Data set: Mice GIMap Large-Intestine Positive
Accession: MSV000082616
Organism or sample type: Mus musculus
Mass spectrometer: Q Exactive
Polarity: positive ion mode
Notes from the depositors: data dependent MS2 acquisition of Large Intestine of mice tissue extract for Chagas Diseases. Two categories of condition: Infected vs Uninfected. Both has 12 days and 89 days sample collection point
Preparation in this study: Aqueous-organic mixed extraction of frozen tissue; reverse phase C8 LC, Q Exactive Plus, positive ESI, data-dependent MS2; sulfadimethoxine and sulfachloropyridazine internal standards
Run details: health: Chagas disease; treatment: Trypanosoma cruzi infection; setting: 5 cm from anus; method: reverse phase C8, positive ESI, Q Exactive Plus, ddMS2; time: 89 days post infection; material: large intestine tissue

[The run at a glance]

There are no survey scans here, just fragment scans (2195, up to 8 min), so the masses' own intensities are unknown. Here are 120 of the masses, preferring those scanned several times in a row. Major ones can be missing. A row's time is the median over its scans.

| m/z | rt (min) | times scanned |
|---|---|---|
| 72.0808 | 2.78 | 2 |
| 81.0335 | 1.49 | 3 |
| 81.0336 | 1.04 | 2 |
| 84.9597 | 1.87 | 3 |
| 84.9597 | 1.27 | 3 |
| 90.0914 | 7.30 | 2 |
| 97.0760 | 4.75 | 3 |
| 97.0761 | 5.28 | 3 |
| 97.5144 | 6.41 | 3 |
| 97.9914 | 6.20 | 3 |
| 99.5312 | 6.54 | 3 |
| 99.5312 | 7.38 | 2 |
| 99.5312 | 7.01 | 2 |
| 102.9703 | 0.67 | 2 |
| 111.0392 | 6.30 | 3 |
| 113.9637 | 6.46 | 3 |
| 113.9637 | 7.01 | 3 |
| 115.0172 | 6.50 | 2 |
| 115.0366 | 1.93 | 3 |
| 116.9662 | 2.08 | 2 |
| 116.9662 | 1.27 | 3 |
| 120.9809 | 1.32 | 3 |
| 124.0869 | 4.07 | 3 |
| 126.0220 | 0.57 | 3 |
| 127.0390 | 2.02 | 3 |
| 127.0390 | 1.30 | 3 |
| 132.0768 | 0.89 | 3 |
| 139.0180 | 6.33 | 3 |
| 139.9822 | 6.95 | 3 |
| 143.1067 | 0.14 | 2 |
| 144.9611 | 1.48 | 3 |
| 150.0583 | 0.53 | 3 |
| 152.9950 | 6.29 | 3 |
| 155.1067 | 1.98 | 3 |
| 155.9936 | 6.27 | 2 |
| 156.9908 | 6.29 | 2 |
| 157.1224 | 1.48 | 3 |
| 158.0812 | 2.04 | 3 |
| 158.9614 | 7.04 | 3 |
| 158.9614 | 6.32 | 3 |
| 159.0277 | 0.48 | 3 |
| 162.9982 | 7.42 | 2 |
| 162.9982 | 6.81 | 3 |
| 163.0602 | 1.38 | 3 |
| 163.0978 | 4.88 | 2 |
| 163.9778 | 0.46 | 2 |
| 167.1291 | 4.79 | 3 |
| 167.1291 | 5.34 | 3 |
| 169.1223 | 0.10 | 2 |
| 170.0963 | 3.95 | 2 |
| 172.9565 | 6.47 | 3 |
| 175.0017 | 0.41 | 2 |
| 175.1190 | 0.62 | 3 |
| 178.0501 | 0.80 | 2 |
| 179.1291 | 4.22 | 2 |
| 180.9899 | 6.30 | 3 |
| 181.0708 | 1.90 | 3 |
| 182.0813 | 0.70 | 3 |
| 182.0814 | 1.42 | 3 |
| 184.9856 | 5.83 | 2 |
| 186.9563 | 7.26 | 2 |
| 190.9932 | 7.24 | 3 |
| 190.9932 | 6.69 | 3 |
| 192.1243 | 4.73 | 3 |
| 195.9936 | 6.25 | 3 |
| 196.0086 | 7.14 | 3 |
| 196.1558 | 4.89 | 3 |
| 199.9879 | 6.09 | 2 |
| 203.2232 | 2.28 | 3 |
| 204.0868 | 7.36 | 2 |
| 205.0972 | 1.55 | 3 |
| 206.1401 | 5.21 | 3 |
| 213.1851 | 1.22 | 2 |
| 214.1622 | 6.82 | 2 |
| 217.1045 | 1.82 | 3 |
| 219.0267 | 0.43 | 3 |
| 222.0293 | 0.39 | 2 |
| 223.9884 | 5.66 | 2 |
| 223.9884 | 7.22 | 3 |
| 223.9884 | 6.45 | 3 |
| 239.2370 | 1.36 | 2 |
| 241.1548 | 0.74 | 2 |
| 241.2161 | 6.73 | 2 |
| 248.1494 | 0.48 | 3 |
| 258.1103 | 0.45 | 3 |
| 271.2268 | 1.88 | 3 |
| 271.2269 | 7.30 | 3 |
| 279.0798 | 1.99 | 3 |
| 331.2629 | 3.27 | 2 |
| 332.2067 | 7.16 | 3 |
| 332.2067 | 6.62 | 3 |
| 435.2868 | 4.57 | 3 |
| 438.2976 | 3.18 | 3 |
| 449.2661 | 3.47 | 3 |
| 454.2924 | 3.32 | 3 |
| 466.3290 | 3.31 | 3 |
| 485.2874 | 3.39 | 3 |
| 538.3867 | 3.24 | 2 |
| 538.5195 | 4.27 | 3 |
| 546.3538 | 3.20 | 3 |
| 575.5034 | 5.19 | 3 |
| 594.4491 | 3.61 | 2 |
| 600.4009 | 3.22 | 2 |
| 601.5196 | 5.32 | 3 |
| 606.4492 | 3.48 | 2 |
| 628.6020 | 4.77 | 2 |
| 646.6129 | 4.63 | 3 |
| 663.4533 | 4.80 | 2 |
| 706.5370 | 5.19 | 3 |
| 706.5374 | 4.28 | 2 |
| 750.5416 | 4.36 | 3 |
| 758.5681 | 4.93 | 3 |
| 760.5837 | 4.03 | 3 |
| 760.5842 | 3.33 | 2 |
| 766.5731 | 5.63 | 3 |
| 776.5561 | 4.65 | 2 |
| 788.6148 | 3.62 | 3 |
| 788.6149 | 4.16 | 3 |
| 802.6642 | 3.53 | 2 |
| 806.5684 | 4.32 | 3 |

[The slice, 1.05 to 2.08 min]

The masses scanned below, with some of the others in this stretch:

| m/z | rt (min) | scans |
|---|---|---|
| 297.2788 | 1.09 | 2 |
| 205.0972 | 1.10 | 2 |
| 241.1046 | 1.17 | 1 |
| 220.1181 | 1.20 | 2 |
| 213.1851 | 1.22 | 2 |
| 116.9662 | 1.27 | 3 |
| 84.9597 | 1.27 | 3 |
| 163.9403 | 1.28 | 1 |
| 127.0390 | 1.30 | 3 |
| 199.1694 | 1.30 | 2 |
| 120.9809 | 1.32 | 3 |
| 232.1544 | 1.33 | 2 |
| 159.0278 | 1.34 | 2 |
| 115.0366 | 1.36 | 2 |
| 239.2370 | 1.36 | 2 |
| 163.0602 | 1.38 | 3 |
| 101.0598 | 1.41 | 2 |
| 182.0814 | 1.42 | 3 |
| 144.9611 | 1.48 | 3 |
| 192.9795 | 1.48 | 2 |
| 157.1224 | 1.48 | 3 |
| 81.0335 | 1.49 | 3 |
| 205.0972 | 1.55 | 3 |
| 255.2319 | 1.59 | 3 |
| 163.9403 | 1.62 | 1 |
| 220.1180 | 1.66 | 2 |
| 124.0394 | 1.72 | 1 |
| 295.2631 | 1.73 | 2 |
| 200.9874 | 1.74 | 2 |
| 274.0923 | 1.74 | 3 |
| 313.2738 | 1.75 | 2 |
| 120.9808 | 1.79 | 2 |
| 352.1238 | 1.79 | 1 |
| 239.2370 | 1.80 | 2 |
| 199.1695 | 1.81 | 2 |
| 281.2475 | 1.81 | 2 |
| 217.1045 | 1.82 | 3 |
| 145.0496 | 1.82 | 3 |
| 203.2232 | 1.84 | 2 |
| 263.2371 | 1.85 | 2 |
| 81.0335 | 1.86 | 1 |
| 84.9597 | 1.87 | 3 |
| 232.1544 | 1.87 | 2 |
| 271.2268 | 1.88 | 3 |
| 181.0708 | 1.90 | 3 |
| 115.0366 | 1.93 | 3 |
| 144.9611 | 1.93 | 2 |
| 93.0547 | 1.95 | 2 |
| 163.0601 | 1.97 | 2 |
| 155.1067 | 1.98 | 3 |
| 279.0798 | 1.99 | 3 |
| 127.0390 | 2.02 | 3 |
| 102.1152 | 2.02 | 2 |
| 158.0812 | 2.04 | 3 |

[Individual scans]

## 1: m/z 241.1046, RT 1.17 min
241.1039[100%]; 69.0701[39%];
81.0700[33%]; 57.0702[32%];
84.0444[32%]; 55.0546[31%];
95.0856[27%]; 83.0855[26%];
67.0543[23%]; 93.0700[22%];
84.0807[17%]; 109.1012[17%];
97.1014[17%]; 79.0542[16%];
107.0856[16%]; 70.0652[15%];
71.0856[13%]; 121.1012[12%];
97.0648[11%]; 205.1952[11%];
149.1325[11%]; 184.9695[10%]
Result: By mass alone: 109.1012 C8H13+, 97.1014 C7H13+, 97.0648 C6H9O+, 95.0856 C7H11+, 84.0807 C5H10N+, 84.0444 C4H6NO+, 83.0855 C6H11+, 81.0700 C6H9+, 79.0542 C6H7+, 71.0856 C5H11+, 70.0652 C4H8N+, 69.0701 C5H9+, 67.0543 C5H7+, 57.0702 C4H9+, 55.0546 C4H7+. Often a marker: 84.0807 (lysine or pipecolate immonium), 84.0444 (glutamate or glutamine fragment), 70.0652 (proline immonium); isomers are possible.

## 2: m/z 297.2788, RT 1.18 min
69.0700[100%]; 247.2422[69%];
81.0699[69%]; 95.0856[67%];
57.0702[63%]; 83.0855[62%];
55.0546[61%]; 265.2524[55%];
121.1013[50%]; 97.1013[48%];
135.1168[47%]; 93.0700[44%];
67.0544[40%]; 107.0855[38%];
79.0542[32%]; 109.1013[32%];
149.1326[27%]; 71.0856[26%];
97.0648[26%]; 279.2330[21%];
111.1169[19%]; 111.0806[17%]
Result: A weak lead: FA 18:1 methyl ester, C19H36O2, [M+H]+.
Fragment ions: 55.0546 C4H7+; 57.0702 C4H9+; 67.0544 C5H7+; 69.0700 C5H9+; 71.0856 C5H11+; 79.0542 C6H7+; 81.0699 C6H9+; 83.0855 C6H11+; 93.0700 C7H9+; 95.0856 C7H11+; 97.0648 C6H9O+; 97.1013 C7H13+; 107.0855 C8H11+; 109.1013 C8H13+ (C11H24O2 lost); 111.0806 C7H11O+ (C12H26O lost); 111.1169 C8H15+ (C11H22O2 lost); 121.1013 C9H13+; 135.1168 C10H15+; 149.1326 C11H17+; 247.2422 C18H31+; 265.2524 C18H33O+ (CH4O lost)

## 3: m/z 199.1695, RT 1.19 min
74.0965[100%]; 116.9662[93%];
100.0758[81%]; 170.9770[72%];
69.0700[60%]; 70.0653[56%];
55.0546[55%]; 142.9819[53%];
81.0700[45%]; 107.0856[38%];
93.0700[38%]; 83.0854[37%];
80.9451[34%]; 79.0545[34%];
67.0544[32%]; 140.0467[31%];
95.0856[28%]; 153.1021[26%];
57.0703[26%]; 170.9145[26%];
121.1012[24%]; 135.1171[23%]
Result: By mass alone: 95.0856 C7H11+, 83.0854 C6H11+, 81.0700 C6H9+, 69.0700 C5H9+, 67.0544 C5H7+, 57.0703 C4H9+, 55.0546 C4H7+.

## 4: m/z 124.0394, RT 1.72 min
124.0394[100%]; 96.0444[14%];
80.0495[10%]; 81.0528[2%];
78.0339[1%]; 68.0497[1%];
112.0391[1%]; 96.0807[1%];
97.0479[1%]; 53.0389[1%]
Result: Neutral formula C6H5NO2 ([M+H]+); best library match nicotinic acid, SMILES c1ccc(C(=O)O)cn1. Ambiguous: Isonicotinic acid (O=C(O)c1ccncc1) fits too.
Fragment ions: 53.0389 C4H5+ (C2HNO2 lost); 68.0497 C4H6N+ (C2O2 lost); 78.0339 C5H4N+ (CH2O2 lost); 80.0495 C5H6N+ (CO2 lost); 96.0444 C5H6NO+ (CO lost); 124.0394 precursor

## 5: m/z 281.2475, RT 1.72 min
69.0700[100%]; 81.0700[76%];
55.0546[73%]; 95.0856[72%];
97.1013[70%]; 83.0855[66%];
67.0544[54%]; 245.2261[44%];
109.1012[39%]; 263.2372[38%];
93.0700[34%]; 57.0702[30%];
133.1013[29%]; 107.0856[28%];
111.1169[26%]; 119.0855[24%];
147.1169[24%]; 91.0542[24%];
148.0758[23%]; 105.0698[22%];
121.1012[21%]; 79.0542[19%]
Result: FA 18:2, C18H32O2, [M+H]+ (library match).
Fragment ions: 55.0546 C4H7+; 57.0702 C4H9+; 67.0544 C5H7+; 69.0700 C5H9+; 79.0542 C6H7+; 81.0700 C6H9+; 83.0855 C6H11+ (C12H22O2 lost); 91.0542 C7H7+; 93.0700 C7H9+ (C11H24O2 lost); 95.0856 C7H11+ (C11H22O2 lost); 97.1013 C7H13+ (C11H20O2 lost); 105.0698 C8H9+; 107.0856 C8H11+ (C10H22O2 lost); 109.1012 C8H13+ (C10H20O2 lost); 111.1169 C8H15+ (C10H18O2 lost); 119.0855 C9H11+; 121.1012 C9H13+ (C9H20O2 lost); 133.1013 C10H13+; 147.1169 C11H15+; 245.2261 C18H29+ (2 H2O lost); 263.2372 C18H31O+ (H2O lost)

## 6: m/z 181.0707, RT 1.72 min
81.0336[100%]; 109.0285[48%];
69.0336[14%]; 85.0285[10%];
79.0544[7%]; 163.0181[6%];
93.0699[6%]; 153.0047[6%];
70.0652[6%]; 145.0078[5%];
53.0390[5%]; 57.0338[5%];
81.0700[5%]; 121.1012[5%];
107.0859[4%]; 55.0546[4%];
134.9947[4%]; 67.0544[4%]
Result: Level 3: C6H12O6 | [M+H]+ | myo-Inositol or isomer | OC1C(O)C(O)C(O)C(O)C1O.
Fragment ions: 53.0390 C4H5+; 57.0338 C3H5O+ (C3H8O5 lost); 69.0336 C4H5O+; 81.0336 C5H5O+; 85.0285 C4H5O2+; 109.0285 C6H5O2+

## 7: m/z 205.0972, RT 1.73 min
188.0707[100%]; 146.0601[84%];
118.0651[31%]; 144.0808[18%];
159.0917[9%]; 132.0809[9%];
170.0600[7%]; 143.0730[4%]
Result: Neutral formula C11H12N2O2 ([M+H]+); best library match Tryptophan, SMILES OC(=O)C(N)Cc1c[nH]c2ccccc12. The spectrum does not separate it from O=C(O)CNCc1c[nH]c2ccccc12.
Fragment ions: 118.0651 C8H8N+ (C3H5NO2 lost); 132.0809 C9H10N+ (C2H3NO2 lost); 144.0808 C10H10N+ (CH3NO2 lost); 146.0601 C9H8NO+ (C2H5NO lost); 159.0917 C10H11N2+ (CH2O2 lost); 170.0600 C11H8NO+ (H2O + NH3 lost); 188.0707 C11H10NO2+ (NH3 lost)

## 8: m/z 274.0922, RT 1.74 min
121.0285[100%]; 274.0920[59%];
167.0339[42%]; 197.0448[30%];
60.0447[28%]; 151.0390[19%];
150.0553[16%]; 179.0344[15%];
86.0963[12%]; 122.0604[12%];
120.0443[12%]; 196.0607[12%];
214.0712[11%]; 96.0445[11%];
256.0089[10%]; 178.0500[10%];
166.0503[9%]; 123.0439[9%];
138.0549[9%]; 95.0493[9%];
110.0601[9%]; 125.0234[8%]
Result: The ion is C11H16NO7+.
Fragment ions: 60.0447 C2H6NO+; 86.0963 C5H12N+ (C6H4O7 lost); 95.0493 C6H7O+ (C5H9NO6 lost); 96.0445 C5H6NO+ (C6H10O6 lost); 110.0601 C6H8NO+ (C5H8O6 lost); 120.0443 C7H6NO+ (C4H10O6 lost); 121.0285 C7H5O2+ (C4H11NO5 lost); 122.0604 C7H8NO+ (C4H8O6 lost); 123.0439 C7H7O2+ (C4H9NO5 lost); 125.0234 C6H5O3+ (C5H11NO4 lost); 138.0549 C7H8NO2+ (C4H8O5 lost); 150.0553 C8H8NO2+ (C3H8O5 lost); 151.0390 C8H7O3+ (C3H9NO4 lost); 166.0503 C8H8NO3+ (C3H8O4 lost); 167.0339 C8H7O4+ (C3H9NO3 lost); 178.0500 C9H8NO3+; 179.0344 C9H7O4+; 196.0607 C9H10NO4+ (C2H6O3 lost); 197.0448 C9H9O5+ (C2H7NO2 lost); 214.0712 C9H12NO5+ (C2H4O2 lost); 274.0920 precursor

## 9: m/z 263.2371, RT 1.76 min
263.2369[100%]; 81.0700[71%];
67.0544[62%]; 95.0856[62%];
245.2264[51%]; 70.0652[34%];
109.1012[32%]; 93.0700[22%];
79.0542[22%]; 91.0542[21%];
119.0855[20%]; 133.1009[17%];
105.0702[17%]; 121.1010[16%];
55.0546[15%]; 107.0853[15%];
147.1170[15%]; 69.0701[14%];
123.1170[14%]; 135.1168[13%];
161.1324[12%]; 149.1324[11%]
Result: Formula only (level 4): ion C18H31O+; adduct uncertain.
Fragment ions: 55.0546 C4H7+; 67.0544 C5H7+ (C13H24O lost); 69.0701 C5H9+ (C13H22O lost); 79.0542 C6H7+ (C12H24O lost); 81.0700 C6H9+ (C12H22O lost); 91.0542 C7H7+ (C11H24O lost); 93.0700 C7H9+ (C11H22O lost); 95.0856 C7H11+ (C11H20O lost); 105.0702 C8H9+ (C10H22O lost); 107.0853 C8H11+ (C10H20O lost); 109.1012 C8H13+ (C10H18O lost); 119.0855 C9H11+ (C9H20O lost); 121.1010 C9H13+ (C9H18O lost); 123.1170 C9H15+ (C9H16O lost); 133.1009 C10H13+ (C8H18O lost); 135.1168 C10H15+ (C8H16O lost); 147.1170 C11H15+ (C7H16O lost); 149.1324 C11H17+ (C7H14O lost); 161.1324 C12H17+ (C6H14O lost); 245.2264 C18H29+ (H2O lost); 263.2369 precursor

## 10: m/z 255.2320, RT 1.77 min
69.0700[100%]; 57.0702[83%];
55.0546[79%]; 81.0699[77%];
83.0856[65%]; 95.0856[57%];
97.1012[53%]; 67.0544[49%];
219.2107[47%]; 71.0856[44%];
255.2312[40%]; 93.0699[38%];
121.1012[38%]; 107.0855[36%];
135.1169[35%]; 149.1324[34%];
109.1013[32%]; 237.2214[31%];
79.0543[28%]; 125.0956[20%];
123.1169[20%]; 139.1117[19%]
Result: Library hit: 16-hydroxypalmitic acid; C16H32O3; [M+H-H2O]+; O=C(O)CCCCCCCCCCCCCCCO. Lipid shorthand: FA 16:0;O. The spectrum does not place double bonds or branches.
Fragment ions: 55.0546 C4H7+; 57.0702 C4H9+ (C12H22O2 lost); 67.0544 C5H7+ (C11H24O2 lost); 69.0700 C5H9+ (C11H22O2 lost); 71.0856 C5H11+ (C11H20O2 lost); 79.0543 C6H7+; 81.0699 C6H9+ (C10H22O2 lost); 83.0856 C6H11+ (C10H20O2 lost); 93.0699 C7H9+; 95.0856 C7H11+ (C9H20O2 lost); 97.1012 C7H13+ (C9H18O2 lost); 107.0855 C8H11+; 109.1013 C8H13+ (C8H18O2 lost); 121.1012 C9H13+; 123.1169 C9H15+ (C7H16O2 lost); 125.0956 C8H13O+ (C8H18O lost); 135.1169 C10H15+; 139.1117 C9H15O+ (C7H16O lost); 219.2107 C16H27+ (2 H2O lost); 237.2214 C16H29O+ (H2O lost); 255.2312 precursor

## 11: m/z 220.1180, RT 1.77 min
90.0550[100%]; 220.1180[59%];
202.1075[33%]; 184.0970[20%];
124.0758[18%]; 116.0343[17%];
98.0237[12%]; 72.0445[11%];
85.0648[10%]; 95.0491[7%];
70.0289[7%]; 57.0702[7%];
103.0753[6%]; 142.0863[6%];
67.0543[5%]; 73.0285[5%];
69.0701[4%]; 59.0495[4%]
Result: [M+H]+, C9H17NO5, OC(=O)CCNC(=O)C(O)C(C)(C)CO, pantothenic acid [level 2].
Fragment ions: 57.0702 C4H9+ (C5H9NO5 lost); 59.0495 C3H7O+ (C6H11NO4 lost); 67.0543 C5H7+ (C4H11NO5 lost); 69.0701 C5H9+ (C4H9NO5 lost); 70.0289 C3H4NO+ (C6H14O4 lost); 72.0445 C3H6NO+ (C6H12O4 lost); 73.0285 C3H5O2+ (C6H13NO3 lost); 85.0648 C5H9O+ (C4H9NO4 lost); 90.0550 C3H8NO2+ (C6H10O3 lost); 95.0491 C6H7O+; 98.0237 C4H4NO2+; 103.0753 C5H11O2+ (piece *C(O)C(C)(C)CO); 116.0343 C4H6NO3+ (piece *C(=O)NCCC(=O)O); 124.0758 C7H10NO+; 142.0863 C7H12NO2+ (C2H6O3 lost); 184.0970 C9H14NO3+ (2 H2O lost); 202.1075 C9H16NO4+ (H2O lost); 220.1180 precursor

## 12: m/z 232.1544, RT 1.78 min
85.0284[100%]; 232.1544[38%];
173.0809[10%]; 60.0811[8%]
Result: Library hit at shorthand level: CAR 4:0 | C11H22NO4 | [M]+.
Fragment ions: 60.0811 C3H10N+ (C8H12O4 lost); 85.0284 C4H5O2+ (C7H17NO2 lost); 173.0809 C8H13O4+ (C3H9N lost); 232.1544 precursor

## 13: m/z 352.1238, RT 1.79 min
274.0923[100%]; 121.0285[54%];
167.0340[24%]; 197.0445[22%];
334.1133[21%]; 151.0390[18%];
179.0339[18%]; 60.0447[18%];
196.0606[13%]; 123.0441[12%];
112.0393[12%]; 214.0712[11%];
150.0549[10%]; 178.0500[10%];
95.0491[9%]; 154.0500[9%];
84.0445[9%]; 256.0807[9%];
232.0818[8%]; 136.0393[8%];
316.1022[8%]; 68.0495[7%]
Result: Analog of Aceneuramic acid (CC(=O)NC(C(O)CC(=O)C(=O)O)C(O)C(O)C(O)CO); mass difference +42.0106, +C2H2O. (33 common, 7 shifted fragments) Formula C13H21NO10, [M+H]+.
Fragment ions: 60.0447 C2H6NO+; 68.0495 C4H6N+; 84.0445 C4H6NO+; 95.0491 C6H7O+; 112.0393 C5H6NO2+; 121.0285 C7H5O2+; 123.0441 C7H7O2+; 136.0393 C7H6NO2+; 150.0549 C8H8NO2+; 151.0390 C8H7O3+; 154.0500 C7H8NO3+ (C6H14O7 lost); 167.0340 C8H7O4+; 178.0500 C9H8NO3+; 179.0339 C9H7O4+; 214.0712 C9H12NO5+ (C4H10O5 lost); 232.0818 C9H14NO6+ (C4H8O4 lost); 256.0807 C11H14NO6+; 274.0923 C11H16NO7+ (C2H6O3 lost); 316.1022 C13H18NO8+ (2 H2O lost); 334.1133 C13H20NO9+ (H2O lost)

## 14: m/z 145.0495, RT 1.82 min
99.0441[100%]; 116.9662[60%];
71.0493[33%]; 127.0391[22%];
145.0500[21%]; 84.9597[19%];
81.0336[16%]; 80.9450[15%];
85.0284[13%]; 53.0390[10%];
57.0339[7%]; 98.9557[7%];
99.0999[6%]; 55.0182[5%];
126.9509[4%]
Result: The ion is C6H9O4+.
Fragment ions: 53.0390 C4H5+ (C2H4O4 lost); 55.0182 C3H3O+ (C3H6O3 lost); 57.0339 C3H5O+ (C3H4O3 lost); 71.0493 C4H7O+ (C2H2O3 lost); 81.0336 C5H5O+ (CH2O2 + H2O lost); 85.0284 C4H5O2+ (C2H4O2 lost); 99.0441 C5H7O2+ (CH2O2 lost); 127.0391 C6H7O3+ (H2O lost); 145.0500 precursor

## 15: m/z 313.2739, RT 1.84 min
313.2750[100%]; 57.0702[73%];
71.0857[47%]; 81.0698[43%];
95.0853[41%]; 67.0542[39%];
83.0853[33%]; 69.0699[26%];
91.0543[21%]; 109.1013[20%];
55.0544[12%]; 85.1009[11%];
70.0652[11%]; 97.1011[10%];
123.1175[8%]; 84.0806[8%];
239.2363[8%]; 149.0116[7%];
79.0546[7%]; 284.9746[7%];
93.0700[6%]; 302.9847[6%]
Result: Level 4: C19H37O3+.
Fragment ions: 55.0544 C4H7+; 57.0702 C4H9+; 67.0542 C5H7+; 69.0699 C5H9+; 71.0857 C5H11+; 79.0546 C6H7+; 81.0698 C6H9+; 83.0853 C6H11+; 85.1009 C6H13+; 91.0543 C7H7+; 93.0700 C7H9+; 95.0853 C7H11+; 97.1011 C7H13+; 109.1013 C8H13+; 123.1175 C9H15+ (C10H22O3 lost); 239.2363 C16H31O+ (C3H6O2 lost); 313.2750 precursor

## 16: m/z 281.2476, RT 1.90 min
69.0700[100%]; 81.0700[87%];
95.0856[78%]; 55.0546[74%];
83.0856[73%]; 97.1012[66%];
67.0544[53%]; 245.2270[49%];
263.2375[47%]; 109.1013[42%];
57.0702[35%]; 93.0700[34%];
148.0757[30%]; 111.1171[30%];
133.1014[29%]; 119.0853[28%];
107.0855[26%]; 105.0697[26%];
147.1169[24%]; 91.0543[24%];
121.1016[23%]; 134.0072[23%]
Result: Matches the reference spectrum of FA 18:2: C18H32O2, ion [M+H]+.
Fragment ions: 55.0546 C4H7+; 57.0702 C4H9+; 67.0544 C5H7+; 69.0700 C5H9+; 81.0700 C6H9+; 83.0856 C6H11+ (C12H22O2 lost); 91.0543 C7H7+; 93.0700 C7H9+ (C11H24O2 lost); 95.0856 C7H11+ (C11H22O2 lost); 97.1012 C7H13+ (C11H20O2 lost); 105.0697 C8H9+; 107.0855 C8H11+ (C10H22O2 lost); 109.1013 C8H13+ (C10H20O2 lost); 111.1171 C8H15+ (C10H18O2 lost); 119.0853 C9H11+; 121.1016 C9H13+ (C9H20O2 lost); 133.1014 C10H13+; 147.1169 C11H15+; 245.2270 C18H29+ (2 H2O lost); 263.2375 C18H31O+ (H2O lost)

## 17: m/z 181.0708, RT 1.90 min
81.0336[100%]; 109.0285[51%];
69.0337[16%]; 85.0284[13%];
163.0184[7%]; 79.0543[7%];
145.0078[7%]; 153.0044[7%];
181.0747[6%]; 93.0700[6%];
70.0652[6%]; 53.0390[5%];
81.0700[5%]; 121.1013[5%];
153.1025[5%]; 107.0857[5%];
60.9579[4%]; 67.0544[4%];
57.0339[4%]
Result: Level 3: C6H12O6 | [M+H]+ | myo-Inositol or isomer | OC1C(O)C(O)C(O)C(O)C1O.
Fragment ions: 53.0390 C4H5+; 57.0339 C3H5O+ (C3H8O5 lost); 69.0337 C4H5O+; 81.0336 C5H5O+; 85.0284 C4H5O2+; 109.0285 C6H5O2+

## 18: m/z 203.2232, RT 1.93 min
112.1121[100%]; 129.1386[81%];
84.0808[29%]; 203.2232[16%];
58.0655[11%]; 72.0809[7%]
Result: C10H26N4, seen as [M+H]+. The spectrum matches Spermine, NCCCNCCCCNCCCN (MSI level 2).
Fragment ions: 58.0655 C3H8N+ (C7H19N3 lost); 72.0809 C4H10N+ (C6H17N3 lost); 84.0808 C5H10N+; 129.1386 C7H17N2+ (piece *CCCCNCCCN); 203.2232 precursor

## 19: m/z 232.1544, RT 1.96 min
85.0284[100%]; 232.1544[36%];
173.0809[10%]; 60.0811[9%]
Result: [M]+ of CAR 4:0, C11H22NO4; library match, given at the level the spectrum supports.
Fragment ions: 60.0811 C3H10N+ (C8H12O4 lost); 85.0284 C4H5O2+ (C7H17NO2 lost); 173.0809 C8H13O4+ (C3H9N lost); 232.1544 precursor

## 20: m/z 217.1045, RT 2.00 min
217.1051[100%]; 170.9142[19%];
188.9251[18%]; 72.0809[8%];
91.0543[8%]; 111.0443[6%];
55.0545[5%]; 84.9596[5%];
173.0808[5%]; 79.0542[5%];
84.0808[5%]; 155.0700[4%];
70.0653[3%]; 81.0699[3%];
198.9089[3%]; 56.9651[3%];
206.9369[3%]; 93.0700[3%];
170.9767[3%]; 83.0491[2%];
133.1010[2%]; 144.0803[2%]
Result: By mass alone: 133.1010 C10H13+, 93.0700 C7H9+, 91.0543 C7H7+, 84.0808 C5H10N+, 81.0699 C6H9+, 79.0542 C6H7+, 72.0809 C4H10N+, 70.0653 C4H8N+, 55.0545 C4H7+. Often a marker: 91.0543 (benzyl or tropylium), 84.0808 (lysine or pipecolate immonium), 70.0653 (proline immonium); isomers are possible.

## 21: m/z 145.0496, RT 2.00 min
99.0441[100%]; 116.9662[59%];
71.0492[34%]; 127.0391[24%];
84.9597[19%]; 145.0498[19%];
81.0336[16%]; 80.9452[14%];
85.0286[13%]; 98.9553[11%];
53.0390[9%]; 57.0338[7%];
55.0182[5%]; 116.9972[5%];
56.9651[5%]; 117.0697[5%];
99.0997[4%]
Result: The ion is C6H9O4+.
Fragment ions: 53.0390 C4H5+ (C2H4O4 lost); 55.0182 C3H3O+ (C3H6O3 lost); 57.0338 C3H5O+ (C3H4O3 lost); 71.0492 C4H7O+ (C2H2O3 lost); 81.0336 C5H5O+ (CH2O2 + H2O lost); 85.0286 C4H5O2+ (C2H4O2 lost); 99.0441 C5H7O2+ (CH2O2 lost); 127.0391 C6H7O3+ (H2O lost); 145.0498 precursor

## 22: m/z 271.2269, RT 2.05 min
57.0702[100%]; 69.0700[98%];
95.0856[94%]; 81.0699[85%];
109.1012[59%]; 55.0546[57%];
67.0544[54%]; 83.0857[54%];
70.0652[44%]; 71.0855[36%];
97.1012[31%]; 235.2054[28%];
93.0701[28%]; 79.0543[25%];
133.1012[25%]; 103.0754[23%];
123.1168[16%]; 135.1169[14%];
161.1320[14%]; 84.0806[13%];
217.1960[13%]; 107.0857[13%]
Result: Neutral losses: 2 H2O to 235.2054, 3 H2O to 217.1960. By mass alone: 123.1168 C9H15+, 109.1012 C8H13+, 103.0754 C5H11O2+, 97.1012 C7H13+, 95.0856 C7H11+, 83.0857 C6H11+, 81.0699 C6H9+, 71.0855 C5H11+, 70.0652 C4H8N+, 69.0700 C5H9+, 67.0544 C5H7+, 57.0702 C4H9+, 55.0546 C4H7+. Often a marker: 70.0652 (proline immonium); isomers are possible.

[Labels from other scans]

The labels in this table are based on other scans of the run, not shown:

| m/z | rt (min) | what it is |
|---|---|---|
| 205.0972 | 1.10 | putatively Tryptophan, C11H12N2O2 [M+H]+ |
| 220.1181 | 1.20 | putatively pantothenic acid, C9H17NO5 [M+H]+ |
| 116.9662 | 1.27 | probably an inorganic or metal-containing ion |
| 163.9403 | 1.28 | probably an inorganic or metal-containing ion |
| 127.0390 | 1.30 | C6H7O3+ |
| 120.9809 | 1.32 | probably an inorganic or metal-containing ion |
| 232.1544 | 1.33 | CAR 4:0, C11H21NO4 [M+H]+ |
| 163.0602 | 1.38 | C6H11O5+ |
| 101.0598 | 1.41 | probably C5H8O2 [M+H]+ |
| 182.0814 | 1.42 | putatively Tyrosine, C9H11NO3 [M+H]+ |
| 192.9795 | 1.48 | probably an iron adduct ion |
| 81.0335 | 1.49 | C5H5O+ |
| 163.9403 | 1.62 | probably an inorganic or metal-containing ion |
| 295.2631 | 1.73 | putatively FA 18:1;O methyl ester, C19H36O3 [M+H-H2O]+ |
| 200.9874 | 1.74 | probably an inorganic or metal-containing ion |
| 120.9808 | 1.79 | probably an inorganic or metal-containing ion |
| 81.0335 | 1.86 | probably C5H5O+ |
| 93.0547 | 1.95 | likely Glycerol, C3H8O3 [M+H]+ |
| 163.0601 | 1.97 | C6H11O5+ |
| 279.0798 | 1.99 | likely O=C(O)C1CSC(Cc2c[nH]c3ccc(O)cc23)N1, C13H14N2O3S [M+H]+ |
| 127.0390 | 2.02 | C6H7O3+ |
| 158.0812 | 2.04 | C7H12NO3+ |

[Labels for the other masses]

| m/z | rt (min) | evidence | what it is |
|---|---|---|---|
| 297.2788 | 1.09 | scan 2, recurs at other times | tentatively FA 18:1 methyl ester, C19H36O2 [M+H]+ (perhaps background, or a peak's tail) |
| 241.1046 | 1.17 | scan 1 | unknown |
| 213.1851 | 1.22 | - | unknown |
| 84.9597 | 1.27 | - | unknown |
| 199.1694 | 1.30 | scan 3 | unknown |
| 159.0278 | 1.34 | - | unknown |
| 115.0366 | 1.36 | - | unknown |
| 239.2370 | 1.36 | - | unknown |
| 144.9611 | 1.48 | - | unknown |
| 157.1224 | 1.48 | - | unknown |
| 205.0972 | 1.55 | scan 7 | putatively Tryptophan or an isomer, C11H12N2O2 [M+H]+ |
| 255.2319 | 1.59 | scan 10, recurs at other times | putatively 16-hydroxypalmitic acid or an isomer, C16H32O3 [M+H-H2O]+ (perhaps background, or a peak's tail) |
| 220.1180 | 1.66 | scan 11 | putatively pantothenic acid, C9H17NO5 [M+H]+ |
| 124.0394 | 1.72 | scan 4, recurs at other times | putatively nicotinic acid or an isomer, C6H5NO2 [M+H]+ (perhaps background, or a peak's tail) |
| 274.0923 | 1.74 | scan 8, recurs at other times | C11H16NO7+ (perhaps background, or a peak's tail) |
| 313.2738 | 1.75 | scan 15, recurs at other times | C19H37O3+ (perhaps background, or a peak's tail) |
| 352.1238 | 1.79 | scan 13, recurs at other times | probably C13H21NO10 [M+H]+ (perhaps background, or a peak's tail) |
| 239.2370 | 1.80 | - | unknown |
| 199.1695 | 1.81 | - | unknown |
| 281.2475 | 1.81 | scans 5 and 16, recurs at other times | putatively FA 18:2, C18H32O2 [M+H]+ (perhaps background, or a peak's tail) |
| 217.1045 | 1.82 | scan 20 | unknown |
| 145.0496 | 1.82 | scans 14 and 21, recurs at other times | C6H9O4+ (perhaps background, or a peak's tail) |
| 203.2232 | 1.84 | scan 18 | putatively Spermine, C10H26N4 [M+H]+ |
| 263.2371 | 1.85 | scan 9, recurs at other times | C18H31O+ (perhaps background, or a peak's tail) |
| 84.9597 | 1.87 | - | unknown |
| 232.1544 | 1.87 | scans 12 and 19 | putatively CAR 4:0, C11H22NO4 [M]+ |
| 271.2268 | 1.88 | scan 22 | unknown |
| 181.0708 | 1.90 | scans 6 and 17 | tentatively myo-Inositol or an isomer, C6H12O6 [M+H]+ |
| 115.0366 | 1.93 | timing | probably [M+Na]+ of the molecule that gives 93.0547 (likely Glycerol) |
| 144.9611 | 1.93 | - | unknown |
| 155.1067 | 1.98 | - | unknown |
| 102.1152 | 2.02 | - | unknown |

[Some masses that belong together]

- At 1.95 min, 2 masses probably come from one molecule, likely Glycerol (C3H8O3): 93.0547 [M+H]+ and 115.0366 [M+Na]+.